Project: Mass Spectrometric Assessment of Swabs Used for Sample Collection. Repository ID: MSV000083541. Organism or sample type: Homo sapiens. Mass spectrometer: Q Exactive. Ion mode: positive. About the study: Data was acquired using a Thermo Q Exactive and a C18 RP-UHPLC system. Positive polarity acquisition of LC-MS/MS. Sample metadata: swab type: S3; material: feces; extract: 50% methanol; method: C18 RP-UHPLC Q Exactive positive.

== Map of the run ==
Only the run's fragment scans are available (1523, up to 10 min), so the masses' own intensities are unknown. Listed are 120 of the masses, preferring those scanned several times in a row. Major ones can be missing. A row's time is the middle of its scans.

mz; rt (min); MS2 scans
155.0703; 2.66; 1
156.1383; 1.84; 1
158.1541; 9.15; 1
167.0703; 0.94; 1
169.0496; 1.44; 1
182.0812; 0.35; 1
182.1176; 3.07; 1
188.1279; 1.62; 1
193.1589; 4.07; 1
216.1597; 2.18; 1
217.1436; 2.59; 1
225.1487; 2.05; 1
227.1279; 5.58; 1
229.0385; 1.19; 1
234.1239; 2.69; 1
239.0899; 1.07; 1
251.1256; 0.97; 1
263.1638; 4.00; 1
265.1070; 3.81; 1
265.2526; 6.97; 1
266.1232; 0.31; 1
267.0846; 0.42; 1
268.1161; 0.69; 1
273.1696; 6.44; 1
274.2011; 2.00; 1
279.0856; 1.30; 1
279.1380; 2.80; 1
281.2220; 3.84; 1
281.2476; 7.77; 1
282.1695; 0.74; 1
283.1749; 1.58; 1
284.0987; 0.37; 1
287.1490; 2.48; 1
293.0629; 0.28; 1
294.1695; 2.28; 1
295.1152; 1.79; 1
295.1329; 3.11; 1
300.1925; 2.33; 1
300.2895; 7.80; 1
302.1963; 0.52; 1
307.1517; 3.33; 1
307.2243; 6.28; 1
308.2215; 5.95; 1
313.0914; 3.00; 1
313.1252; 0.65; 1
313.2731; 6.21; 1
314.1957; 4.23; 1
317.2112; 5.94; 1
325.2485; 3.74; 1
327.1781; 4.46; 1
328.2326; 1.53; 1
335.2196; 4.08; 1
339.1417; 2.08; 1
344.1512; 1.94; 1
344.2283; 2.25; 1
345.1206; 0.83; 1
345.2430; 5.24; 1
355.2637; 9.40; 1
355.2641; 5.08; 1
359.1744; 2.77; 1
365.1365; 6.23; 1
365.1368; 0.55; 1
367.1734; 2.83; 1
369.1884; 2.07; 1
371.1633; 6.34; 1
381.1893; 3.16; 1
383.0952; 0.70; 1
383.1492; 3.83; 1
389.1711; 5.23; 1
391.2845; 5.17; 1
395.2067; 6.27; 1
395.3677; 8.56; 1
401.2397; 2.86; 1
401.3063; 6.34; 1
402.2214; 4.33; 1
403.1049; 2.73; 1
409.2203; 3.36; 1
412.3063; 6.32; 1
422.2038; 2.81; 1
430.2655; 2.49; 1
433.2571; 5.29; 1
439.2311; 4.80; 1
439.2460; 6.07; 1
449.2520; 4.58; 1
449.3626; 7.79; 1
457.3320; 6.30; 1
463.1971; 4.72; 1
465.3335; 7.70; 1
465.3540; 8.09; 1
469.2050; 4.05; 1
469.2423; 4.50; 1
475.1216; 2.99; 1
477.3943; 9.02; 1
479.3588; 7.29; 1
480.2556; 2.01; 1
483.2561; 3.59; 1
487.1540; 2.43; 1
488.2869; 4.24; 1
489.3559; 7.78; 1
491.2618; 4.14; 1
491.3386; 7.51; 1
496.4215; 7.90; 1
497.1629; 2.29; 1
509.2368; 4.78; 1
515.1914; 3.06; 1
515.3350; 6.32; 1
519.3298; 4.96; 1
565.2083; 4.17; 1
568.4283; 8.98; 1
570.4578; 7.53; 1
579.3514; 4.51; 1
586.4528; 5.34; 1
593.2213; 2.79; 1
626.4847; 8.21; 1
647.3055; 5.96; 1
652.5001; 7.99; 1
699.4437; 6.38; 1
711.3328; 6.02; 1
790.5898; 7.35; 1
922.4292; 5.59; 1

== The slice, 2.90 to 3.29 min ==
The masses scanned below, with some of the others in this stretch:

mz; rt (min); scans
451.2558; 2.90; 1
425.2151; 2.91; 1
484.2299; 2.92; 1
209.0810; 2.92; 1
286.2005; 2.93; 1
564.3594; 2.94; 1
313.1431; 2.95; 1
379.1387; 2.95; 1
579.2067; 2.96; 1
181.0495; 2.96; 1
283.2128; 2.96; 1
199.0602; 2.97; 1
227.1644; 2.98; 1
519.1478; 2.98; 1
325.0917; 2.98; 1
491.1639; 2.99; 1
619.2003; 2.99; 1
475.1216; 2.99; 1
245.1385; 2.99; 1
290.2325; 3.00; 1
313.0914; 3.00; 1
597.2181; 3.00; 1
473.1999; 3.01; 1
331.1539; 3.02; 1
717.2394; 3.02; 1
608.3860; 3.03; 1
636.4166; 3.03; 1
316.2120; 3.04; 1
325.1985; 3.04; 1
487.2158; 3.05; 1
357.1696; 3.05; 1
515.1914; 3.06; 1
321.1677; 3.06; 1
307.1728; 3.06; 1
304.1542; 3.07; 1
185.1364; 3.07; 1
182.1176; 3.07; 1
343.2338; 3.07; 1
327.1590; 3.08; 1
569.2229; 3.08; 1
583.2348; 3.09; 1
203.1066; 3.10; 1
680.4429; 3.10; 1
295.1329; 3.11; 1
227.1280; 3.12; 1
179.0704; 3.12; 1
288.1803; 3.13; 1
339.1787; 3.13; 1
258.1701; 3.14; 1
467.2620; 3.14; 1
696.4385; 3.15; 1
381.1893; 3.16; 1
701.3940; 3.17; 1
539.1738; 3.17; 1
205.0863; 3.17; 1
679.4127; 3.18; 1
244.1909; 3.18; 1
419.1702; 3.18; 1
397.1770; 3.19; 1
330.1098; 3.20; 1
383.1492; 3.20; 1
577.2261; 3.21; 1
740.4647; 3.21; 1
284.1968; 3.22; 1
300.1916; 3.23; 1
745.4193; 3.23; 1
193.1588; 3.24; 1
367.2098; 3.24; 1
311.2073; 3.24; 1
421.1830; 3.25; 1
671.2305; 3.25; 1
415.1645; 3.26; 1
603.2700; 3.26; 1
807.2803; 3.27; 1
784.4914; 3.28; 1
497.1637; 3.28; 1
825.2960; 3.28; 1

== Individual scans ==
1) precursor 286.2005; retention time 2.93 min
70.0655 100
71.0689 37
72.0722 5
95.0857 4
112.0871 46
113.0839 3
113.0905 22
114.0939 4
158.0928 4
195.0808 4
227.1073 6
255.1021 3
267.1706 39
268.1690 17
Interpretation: Small ions: 112.0871 C5H10N3+, 70.0655 C4H8N+. Possible markers: 70.0655 (proline immonium).

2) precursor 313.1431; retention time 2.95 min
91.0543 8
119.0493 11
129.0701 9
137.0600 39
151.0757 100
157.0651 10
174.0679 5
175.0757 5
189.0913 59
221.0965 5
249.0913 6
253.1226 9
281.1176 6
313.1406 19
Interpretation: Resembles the [M+H-H2O]+ spectrum of 1-(4-hydroxy-3-methoxyphenyl)-6-methoxy-2,3-dimethyl-3,4-dihydro-1H-naphthalene-2,7-diol (COc1cc(C2c3cc(O)c(OC)cc3CC(C)C2(C)O)ccc1O, m/z 327.1591); the precursor differs by -CH2. Ion formula C19H21O4+. The scaffold is a hypothesis.
Assigned peaks: 313.1406 C19H21O4+ precursor | 281.1176 C18H17O3+ | 189.0913 C12H13O2+ | 175.0757 C11H11O2+ | 157.0651 C11H9O+ | 151.0757 C9H11O2+ | 137.0600 C8H9O2+ | 129.0701 C10H9+ | 119.0493 C8H7O+ | 91.0543 C7H7+

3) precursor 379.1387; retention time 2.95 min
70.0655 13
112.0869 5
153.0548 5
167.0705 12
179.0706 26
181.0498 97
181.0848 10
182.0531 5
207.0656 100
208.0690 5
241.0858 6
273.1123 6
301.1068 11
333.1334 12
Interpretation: Losses from the precursor: CH2O2 to 333.1334. Small ions: 70.0655 C4H8N+.

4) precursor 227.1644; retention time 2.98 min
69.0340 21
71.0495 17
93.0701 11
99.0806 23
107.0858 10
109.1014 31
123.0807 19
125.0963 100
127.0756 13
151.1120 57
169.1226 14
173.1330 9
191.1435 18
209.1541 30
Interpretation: Ion C13H23O3+, likely [M+H]+ of C13H22O3; structure open. Confidence 0.96.
Assigned peaks: 209.1541 C13H21O2+ | 191.1435 C13H19O+ | 173.1330 C13H17+ | 169.1226 C10H17O2+ | 151.1120 C10H15O+ | 127.0756 C7H11O2+ | 125.0963 C8H13O+ | 123.0807 C8H11O+ | 109.1014 C8H13+ | 107.0858 C8H11+ | 99.0806 C6H11O+ | 93.0701 C7H9+ | 71.0495 C4H7O+ | 69.0340 C4H5O+

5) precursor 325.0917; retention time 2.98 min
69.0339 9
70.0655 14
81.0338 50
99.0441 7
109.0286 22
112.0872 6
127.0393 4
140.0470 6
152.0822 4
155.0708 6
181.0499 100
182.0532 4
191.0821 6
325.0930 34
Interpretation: Small ions: 155.0708 C8H11O3+, 112.0872 C5H10N3+, 109.0286 C6H5O2+, 99.0441 C5H7O2+, 81.0338 C5H5O+, 70.0655 C4H8N+, 69.0339 C4H5O+.

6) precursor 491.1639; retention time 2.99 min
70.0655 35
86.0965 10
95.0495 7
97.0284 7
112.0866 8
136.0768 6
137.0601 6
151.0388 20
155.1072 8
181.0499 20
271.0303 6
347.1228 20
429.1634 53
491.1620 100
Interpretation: Tentative composition C21H28N2NaO10+. Another ion of the same compound would help confirm this. Confidence 0.77.
Assigned peaks: 491.1620 C21H28N2NaO10+ precursor | 429.1634 C20H26N2NaO7+ | 347.1228 C15H20N2NaO6+ | 271.0303 C8H10NNaO8+• | 181.0499 C9H9O4+ | 155.1072 C9H15O2+ | 151.0388 C8H7O3+ | 137.0601 C8H9O2+ | 136.0768 C8H10NO+ | 97.0284 C5H5O2+ | 95.0495 C6H7O+ | 86.0965 C5H12N+ | 70.0655 C4H8N+

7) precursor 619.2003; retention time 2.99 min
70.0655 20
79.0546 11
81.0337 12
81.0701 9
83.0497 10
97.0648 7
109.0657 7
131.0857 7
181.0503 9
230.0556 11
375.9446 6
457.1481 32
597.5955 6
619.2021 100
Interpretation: Losses from the precursor: C6H10O5 to 457.1481. Small ions: 131.0857 C10H11+, 97.0648 C6H9O+, 83.0497 C5H7O+, 81.0701 C6H9+, 81.0337 C5H5O+, 79.0546 C6H7+, 70.0655 C4H8N+. Possible markers: 70.0655 (proline immonium).

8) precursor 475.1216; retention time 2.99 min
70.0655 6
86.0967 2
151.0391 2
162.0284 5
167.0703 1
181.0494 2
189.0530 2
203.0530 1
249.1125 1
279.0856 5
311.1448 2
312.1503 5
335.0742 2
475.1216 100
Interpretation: Small ions: 86.0967 C5H12N+, 70.0655 C4H8N+. Possible markers: 86.0967 (leucine or isoleucine immonium), 70.0655 (proline immonium).

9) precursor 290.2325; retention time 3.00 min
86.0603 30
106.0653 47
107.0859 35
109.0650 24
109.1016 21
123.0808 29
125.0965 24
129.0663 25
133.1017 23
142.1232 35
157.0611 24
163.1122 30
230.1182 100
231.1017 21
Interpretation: Tentative composition C15H32NO4+. This scan alone may not settle the call. Confidence 0.75.
Assigned peaks: 133.1017 C10H13+ | 125.0965 C8H13O+ | 123.0808 C8H11O+ | 109.1016 C8H13+ | 109.0650 C7H9O+ | 107.0859 C8H11+

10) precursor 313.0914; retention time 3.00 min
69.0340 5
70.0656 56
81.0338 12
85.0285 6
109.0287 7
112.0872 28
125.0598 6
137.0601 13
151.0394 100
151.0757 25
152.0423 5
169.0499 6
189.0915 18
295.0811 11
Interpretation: Losses from the precursor: H2O to 295.0811, C6H10O5 to 151.0394, C6H8O6 to 137.0601. Small ions: 169.0499 C8H9O4+, 125.0598 C7H9O2+, 112.0872 C5H10N3+, 109.0287 C6H5O2+, 85.0285 C4H5O2+, 81.0338 C5H5O+, 70.0656 C4H8N+. Possible markers: 70.0656 (proline immonium).

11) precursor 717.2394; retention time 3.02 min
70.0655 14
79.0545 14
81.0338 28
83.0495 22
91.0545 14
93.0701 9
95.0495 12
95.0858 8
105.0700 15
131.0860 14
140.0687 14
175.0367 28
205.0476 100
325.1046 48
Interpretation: Small ions: 131.0860 C10H11+, 105.0700 C8H9+, 95.0858 C7H11+, 95.0495 C6H7O+, 93.0701 C7H9+, 91.0545 C7H7+, 83.0495 C5H7O+, 81.0338 C5H5O+, 79.0545 C6H7+, 70.0655 C4H8N+.

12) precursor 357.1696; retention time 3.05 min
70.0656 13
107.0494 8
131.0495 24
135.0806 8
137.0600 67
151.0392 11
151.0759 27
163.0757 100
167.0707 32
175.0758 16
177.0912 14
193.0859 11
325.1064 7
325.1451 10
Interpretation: Small ions: 151.0759 C9H11O2+, 135.0806 C9H11O+, 107.0494 C7H7O+, 70.0656 C4H8N+.

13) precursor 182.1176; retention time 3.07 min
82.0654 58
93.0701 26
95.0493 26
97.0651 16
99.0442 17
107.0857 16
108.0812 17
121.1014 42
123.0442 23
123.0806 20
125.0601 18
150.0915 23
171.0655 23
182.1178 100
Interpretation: Ion formula C10H16NO2+; adduct and structure open. Confidence 1.00.
Assigned peaks: 182.1178 C10H16NO2+ precursor | 150.0915 C9H12NO+ | 125.0601 C7H9O2+ | 123.0806 C8H11O+ | 123.0442 C7H7O2+ | 121.1014 C9H13+ | 108.0812 C7H10N+ | 107.0857 C8H11+ | 99.0442 C5H7O2+ | 97.0651 C6H9O+ | 95.0493 C6H7O+ | 93.0701 C7H9+ | 82.0654 C5H8N+

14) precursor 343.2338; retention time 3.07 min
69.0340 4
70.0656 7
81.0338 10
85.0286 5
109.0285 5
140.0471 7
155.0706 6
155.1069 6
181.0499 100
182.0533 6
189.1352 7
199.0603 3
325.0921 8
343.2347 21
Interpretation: Small ions: 109.0285 C6H5O2+, 85.0286 C4H5O2+, 81.0338 C5H5O+, 70.0656 C4H8N+.

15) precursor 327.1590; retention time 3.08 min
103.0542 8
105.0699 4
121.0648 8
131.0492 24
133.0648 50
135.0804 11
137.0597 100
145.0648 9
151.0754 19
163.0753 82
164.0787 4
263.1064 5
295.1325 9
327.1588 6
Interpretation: Ion formula C20H23O4+; adduct and structure open. Confidence 1.00.
Assigned peaks: 327.1588 C20H23O4+ precursor | 295.1325 C19H19O3+ | 263.1064 C18H15O2+ | 163.0753 C10H11O2+ | 151.0754 C9H11O2+ | 145.0648 C10H9O+ | 137.0597 C8H9O2+ | 135.0804 C9H11O+ | 133.0648 C9H9O+ | 131.0492 C9H7O+ | 121.0648 C8H9O+ | 105.0699 C8H9+ | 103.0542 C8H7+

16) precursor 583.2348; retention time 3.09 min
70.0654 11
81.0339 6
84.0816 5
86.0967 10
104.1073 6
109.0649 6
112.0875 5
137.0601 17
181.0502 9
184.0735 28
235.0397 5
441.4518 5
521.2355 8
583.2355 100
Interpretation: Small ions: 137.0601 C8H9O2+, 109.0649 C7H9O+, 104.1073 C5H14NO+, 86.0967 C5H12N+, 81.0339 C5H5O+, 70.0654 C4H8N+. Possible markers: 104.1073 (choline), 70.0654 (proline immonium).

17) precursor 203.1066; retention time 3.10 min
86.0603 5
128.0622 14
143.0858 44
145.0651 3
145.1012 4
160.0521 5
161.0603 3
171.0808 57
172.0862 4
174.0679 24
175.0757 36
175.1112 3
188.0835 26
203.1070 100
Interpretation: Ion formula C13H15O2+; adduct and structure open. Confidence 1.00.
Assigned peaks: 203.1070 C13H15O2+ precursor | 188.0835 C12H12O2+• | 175.1112 C12H15O+ | 175.0757 C11H11O2+ | 174.0679 C11H10O2+• | 171.0808 C12H11O+ | 161.0603 C10H9O2+ | 145.1012 C11H13+ | 145.0651 C10H9O+ | 143.0858 C11H11+ | 128.0622 C10H8+•

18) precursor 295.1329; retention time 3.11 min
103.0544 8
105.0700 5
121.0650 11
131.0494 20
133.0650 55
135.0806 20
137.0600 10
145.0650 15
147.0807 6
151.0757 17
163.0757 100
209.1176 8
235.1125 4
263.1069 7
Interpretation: Ion formula C19H19O3+; adduct and structure open. Confidence 0.99.
Assigned peaks: 263.1069 C18H15O2+ | 235.1125 C17H15O+ | 163.0757 C10H11O2+ | 151.0757 C9H11O2+ | 147.0807 C10H11O+ | 145.0650 C10H9O+ | 137.0600 C8H9O2+ | 135.0806 C9H11O+ | 133.0650 C9H9O+ | 131.0494 C9H7O+ | 121.0650 C8H9O+ | 105.0700 C8H9+ | 103.0544 C8H7+

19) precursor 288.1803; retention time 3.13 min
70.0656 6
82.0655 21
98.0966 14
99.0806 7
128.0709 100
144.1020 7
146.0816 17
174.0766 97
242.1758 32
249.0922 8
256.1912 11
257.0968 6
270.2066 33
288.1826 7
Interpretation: Ion C14H26NO5+, likely [M+H]+ of C14H25NO5; structure open. Confidence 0.95. Class: Carboxylic acids and derivatives.
Assigned peaks: 288.1826 C14H26NO5+ precursor | 242.1758 C13H24NO3+ | 174.0766 C7H12NO4+ | 146.0816 C6H12NO3+ | 144.1020 C7H14NO2+ | 128.0709 C6H10NO2+ | 99.0806 C6H11O+ | 98.0966 C6H12N+ | 82.0655 C5H8N+ | 70.0656 C4H8N+

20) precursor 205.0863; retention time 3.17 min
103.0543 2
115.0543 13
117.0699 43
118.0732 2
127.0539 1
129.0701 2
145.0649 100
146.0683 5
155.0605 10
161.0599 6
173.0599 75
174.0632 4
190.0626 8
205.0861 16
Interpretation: Ion formula C12H13O3+; adduct and structure open. Confidence 1.00.
Assigned peaks: 205.0861 C12H13O3+ precursor | 173.0599 C11H9O2+ | 161.0599 C10H9O2+ | 145.0649 C10H9O+ | 117.0699 C9H9+ | 115.0543 C9H7+

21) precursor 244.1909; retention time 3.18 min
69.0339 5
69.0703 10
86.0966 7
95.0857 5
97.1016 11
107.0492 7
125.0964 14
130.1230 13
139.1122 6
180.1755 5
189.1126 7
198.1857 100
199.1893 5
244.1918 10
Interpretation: Ion C13H26NO3+, likely [M+H]+ of C13H25NO3; structure open. Confidence 0.94.
Assigned peaks: 244.1918 C13H26NO3+ precursor | 198.1857 C12H24NO+ | 180.1755 C12H22N+ | 139.1122 C9H15O+ | 130.1230 C7H16NO+ | 125.0964 C8H13O+ | 107.0492 C7H7O+ | 97.1016 C7H13+ | 95.0857 C7H11+ | 86.0966 C5H12N+ | 69.0703 C5H9+ | 69.0339 C4H5O+

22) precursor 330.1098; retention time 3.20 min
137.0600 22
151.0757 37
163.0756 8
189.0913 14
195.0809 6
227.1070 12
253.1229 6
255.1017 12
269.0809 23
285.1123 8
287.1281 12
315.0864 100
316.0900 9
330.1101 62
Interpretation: Likely metal adduct ion. Confidence 0.56.

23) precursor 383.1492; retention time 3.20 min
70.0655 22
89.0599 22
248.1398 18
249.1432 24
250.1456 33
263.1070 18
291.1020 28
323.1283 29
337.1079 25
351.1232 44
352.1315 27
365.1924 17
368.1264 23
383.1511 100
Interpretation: Losses from the precursor: CH4O to 351.1232, C2H6O to 337.1079, C2H4O2 to 323.1283. Small ions: 89.0599 C4H9O2+, 70.0655 C4H8N+. Possible markers: 89.0599 (polyethylene glycol unit), 70.0655 (proline immonium).

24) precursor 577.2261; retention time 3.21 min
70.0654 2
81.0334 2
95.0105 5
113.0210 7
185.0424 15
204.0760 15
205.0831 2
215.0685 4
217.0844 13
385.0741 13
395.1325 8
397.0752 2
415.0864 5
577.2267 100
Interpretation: Small ions: 81.0334 C5H5O+, 70.0654 C4H8N+.

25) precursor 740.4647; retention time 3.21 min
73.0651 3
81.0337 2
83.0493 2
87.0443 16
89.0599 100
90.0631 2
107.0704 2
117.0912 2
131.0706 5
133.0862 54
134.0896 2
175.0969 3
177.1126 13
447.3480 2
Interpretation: Likely HO-PEG16-OH, OCCOCCOCCOCCOCCOCCOCCOCCOCCOCCOCCOCCOCCOCCOCCOCCO (C32H66O17, [M+NH4]+). Confidence 0.84. Class: Organooxygen compounds.
Assigned peaks: 177.1126 C8H17O4+ from *CCOCCOCCOCCO | 133.0862 C6H13O3+ from *CCOCCOCCO | 131.0706 C6H11O3+ | 89.0599 C4H9O2+ from *CCOCCO | 87.0443 C4H7O2+
Candidates for C32H66O17 [M+NH4]+, with the chance of each: HO-PEG16-OH, OCCOCCOCCOCCOCCOCCOCCOCCOCCOCCOCCOCCOCCOCCOCCOCCO: 0.84 | not listed: 0.16

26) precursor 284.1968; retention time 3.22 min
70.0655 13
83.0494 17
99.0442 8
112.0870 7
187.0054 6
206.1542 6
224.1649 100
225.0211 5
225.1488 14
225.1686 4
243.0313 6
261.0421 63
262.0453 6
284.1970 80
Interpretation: Small ions: 112.0870 C5H10N3+, 99.0442 C5H7O2+, 83.0494 C5H7O+, 70.0655 C4H8N+.

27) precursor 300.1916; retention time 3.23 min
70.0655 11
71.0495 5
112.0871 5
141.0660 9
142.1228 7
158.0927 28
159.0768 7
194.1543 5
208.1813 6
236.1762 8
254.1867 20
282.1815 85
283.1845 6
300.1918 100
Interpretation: Ion C14H26N3O4+, likely [M+H]+ of C14H25N3O4; structure open. Confidence 0.75.
Assigned peaks: 300.1918 C14H26N3O4+ precursor | 282.1815 C14H24N3O3+ | 254.1867 C13H24N3O2+ | 236.1762 C13H22N3O+ | 208.1813 C12H22N3+ | 194.1543 C12H20NO+ | 159.0768 C6H11N2O3+ | 158.0927 C6H12N3O2+ | 142.1228 C8H16NO+ | 141.0660 C6H9N2O2+ | 112.0871 C5H10N3+ | 71.0495 C4H7O+ | 70.0655 C4H8N+

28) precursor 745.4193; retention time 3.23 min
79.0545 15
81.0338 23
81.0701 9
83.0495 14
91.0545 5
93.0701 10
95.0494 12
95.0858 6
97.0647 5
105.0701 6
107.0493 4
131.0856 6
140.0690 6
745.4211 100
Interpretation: Comes out with scan 25, and the two masses fit one molecule, C32H66O17, as [M+NH4]+ there and [M+Na]+ here. Likely HO-PEG16-OH, OCCOCCOCCOCCOCCOCCOCCOCCOCCOCCOCCOCCOCCOCCOCCOCCO (C32H66O17, [M+Na]+). Confidence 0.78. Class: Organooxygen compounds. Another ion of the same compound would help confirm this.
Assigned peaks: 745.4211 C32H66NaO17+ precursor | 131.0856 C10H11+ | 107.0493 C7H7O+ | 105.0701 C8H9+ | 97.0647 C6H9O+ | 95.0858 C7H11+ | 95.0494 C6H7O+ | 93.0701 C7H9+ | 91.0545 C7H7+ | 83.0495 C5H7O+ | 81.0701 C6H9+ | 81.0338 C5H5O+ | 79.0545 C6H7+

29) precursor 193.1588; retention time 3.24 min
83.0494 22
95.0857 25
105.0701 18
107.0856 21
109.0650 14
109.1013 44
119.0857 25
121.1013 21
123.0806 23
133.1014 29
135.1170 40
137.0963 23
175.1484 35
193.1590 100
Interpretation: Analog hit: 12-Hydroxy lauric acid | O=C(O)CCCCCCCCCCCO | [M+H-2H2O]+ | delta +12.0000 | +C. That gives C13H21O+. The link is tentative.
Assigned peaks: 193.1590 C13H21O+ precursor | 175.1484 C13H19+ | 137.0963 C9H13O+ | 135.1170 C10H15+ | 133.1014 C10H13+ | 123.0806 C8H11O+ | 121.1013 C9H13+ | 119.0857 C9H11+ | 109.1013 C8H13+ | 109.0650 C7H9O+ | 107.0856 C8H11+ | 105.0701 C8H9+ | 95.0857 C7H11+ | 83.0494 C5H7O+

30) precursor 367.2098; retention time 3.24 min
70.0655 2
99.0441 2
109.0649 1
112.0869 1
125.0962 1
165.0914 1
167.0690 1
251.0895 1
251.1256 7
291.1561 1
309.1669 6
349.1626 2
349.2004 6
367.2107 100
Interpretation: Losses from the precursor: H2O to 349.2004. Small ions: 125.0962 C8H13O+, 112.0869 C5H10N3+, 109.0649 C7H9O+, 99.0441 C5H7O2+, 70.0655 C4H8N+. Possible markers: 70.0655 (proline immonium).

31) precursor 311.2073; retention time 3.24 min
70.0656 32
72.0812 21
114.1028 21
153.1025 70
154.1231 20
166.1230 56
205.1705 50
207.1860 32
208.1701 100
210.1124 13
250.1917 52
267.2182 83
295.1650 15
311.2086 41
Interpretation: Losses from the precursor: CO2 to 267.2182. Small ions: 166.1230 C10H16NO+, 154.1231 C9H16NO+, 153.1025 C8H13N2O+, 114.1028 C5H12N3+, 72.0812 C4H10N+, 70.0656 C4H8N+. Possible markers: 70.0656 (proline immonium). Ranked ion formulas (unconfirmed): C15H27N4O3+ 0.29.

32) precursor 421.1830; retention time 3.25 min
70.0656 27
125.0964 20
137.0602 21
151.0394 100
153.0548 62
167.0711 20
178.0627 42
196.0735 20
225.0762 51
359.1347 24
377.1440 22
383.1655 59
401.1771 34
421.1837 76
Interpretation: Losses from the precursor: HF to 401.1771. Small ions: 167.0711 C9H11O3+, 153.0548 C8H9O3+, 137.0602 C8H9O2+, 125.0964 C8H13O+, 70.0656 C4H8N+. Possible markers: 70.0656 (proline immonium).

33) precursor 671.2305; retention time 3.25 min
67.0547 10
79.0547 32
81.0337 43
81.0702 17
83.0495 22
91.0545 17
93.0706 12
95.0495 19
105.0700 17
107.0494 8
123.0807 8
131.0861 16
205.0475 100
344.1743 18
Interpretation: Small ions: 131.0861 C10H11+, 123.0807 C8H11O+, 107.0494 C7H7O+, 105.0700 C8H9+, 95.0495 C6H7O+, 93.0706 C7H9+, 91.0545 C7H7+, 83.0495 C5H7O+, 81.0702 C6H9+, 81.0337 C5H5O+, 79.0547 C6H7+, 67.0547 C5H7+. Possible markers: 91.0545 (benzyl or tropylium). Ranked ion formulas (unconfirmed): C32H40NaO14+ 0.26.

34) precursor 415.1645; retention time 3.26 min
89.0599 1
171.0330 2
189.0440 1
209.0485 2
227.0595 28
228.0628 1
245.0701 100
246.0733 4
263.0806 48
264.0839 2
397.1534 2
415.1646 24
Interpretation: Ranked ion formulas (unconfirmed): C17H27N4O6S+ 0.22.

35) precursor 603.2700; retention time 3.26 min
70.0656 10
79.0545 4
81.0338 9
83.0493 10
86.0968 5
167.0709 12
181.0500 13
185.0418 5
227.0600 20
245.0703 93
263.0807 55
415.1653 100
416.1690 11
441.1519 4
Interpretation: Small ions: 167.0709 C9H11O3+, 86.0968 C5H12N+, 83.0493 C5H7O+, 81.0338 C5H5O+, 70.0656 C4H8N+.

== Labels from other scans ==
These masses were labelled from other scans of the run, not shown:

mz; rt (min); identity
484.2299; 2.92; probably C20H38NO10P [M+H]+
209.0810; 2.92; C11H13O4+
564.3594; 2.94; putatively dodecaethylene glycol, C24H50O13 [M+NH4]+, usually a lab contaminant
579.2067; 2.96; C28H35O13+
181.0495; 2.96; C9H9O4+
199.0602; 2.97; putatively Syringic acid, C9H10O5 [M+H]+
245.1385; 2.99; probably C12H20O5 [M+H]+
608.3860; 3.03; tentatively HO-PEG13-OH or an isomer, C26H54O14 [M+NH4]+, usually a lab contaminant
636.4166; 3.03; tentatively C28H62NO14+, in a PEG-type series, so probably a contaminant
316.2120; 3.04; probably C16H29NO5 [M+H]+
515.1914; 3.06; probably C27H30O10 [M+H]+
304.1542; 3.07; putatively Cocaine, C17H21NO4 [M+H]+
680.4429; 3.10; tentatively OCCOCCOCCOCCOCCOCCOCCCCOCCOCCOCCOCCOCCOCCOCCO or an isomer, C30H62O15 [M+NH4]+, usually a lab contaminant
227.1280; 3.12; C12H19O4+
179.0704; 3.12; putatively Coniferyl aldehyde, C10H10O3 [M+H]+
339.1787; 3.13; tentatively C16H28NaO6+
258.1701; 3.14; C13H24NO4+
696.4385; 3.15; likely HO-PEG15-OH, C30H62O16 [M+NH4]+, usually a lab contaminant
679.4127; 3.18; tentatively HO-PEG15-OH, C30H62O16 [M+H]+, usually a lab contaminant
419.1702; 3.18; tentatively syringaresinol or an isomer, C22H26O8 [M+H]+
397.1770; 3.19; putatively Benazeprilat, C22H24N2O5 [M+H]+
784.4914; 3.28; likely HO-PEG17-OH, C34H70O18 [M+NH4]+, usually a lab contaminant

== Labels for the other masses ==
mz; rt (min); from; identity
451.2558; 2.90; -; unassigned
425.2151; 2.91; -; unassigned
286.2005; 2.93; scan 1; unassigned
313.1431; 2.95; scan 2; C19H21O4+
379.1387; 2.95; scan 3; unassigned
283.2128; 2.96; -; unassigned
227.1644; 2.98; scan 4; probably C13H22O3 [M+H]+
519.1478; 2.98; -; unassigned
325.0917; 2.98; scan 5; unassigned
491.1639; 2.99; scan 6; tentatively C21H28N2NaO10+
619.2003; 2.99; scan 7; unassigned
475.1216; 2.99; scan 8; unassigned
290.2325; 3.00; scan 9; tentatively C15H32NO4+
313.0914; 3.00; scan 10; unassigned
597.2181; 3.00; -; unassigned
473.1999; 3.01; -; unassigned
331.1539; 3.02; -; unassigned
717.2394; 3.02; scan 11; unassigned
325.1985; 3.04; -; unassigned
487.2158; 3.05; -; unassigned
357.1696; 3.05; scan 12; unassigned
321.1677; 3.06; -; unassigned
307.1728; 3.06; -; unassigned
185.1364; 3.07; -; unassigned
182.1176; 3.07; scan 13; C10H16NO2+
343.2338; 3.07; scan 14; unassigned
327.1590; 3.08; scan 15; C20H23O4+
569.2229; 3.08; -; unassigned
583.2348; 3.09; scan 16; unassigned
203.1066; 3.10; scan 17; C13H15O2+
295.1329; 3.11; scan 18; C19H19O3+
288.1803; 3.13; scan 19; probably C14H25NO5 [M+H]+
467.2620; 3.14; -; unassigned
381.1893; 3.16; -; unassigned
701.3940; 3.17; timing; probably [M+Na]+ of the molecule that gives 696.4385 (likely HO-PEG15-OH), usually a lab contaminant
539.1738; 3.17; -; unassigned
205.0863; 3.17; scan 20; C12H13O3+
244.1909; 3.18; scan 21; probably C13H25NO3 [M+H]+
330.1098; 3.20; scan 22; probably a metal adduct ion
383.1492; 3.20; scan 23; unassigned
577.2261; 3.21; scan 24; unassigned
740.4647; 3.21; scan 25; likely HO-PEG16-OH, C32H66O17 [M+NH4]+, usually a lab contaminant
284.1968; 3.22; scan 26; unassigned
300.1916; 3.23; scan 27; probably C14H25N3O4 [M+H]+
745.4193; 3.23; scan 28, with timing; probably [M+Na]+ of the molecule that gives 740.4647 (likely HO-PEG16-OH), usually a lab contaminant
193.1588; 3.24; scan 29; C13H21O+
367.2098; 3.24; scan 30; unassigned
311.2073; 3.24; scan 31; unassigned
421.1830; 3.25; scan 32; unassigned
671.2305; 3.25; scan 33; unassigned
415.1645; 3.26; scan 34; unassigned
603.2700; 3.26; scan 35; unassigned
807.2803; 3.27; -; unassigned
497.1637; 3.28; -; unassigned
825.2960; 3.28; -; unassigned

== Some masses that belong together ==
- At 3.15 min, 2 masses probably come from one molecule, likely HO-PEG15-OH (C30H62O16), usually a lab contaminant: 696.4385 [M+NH4]+ and 701.3940 [M+Na]+.
- At 3.21 min, 2 masses probably come from one molecule, likely HO-PEG16-OH (C32H66O17), usually a lab contaminant: 740.4647 [M+NH4]+ and 745.4193 [M+Na]+.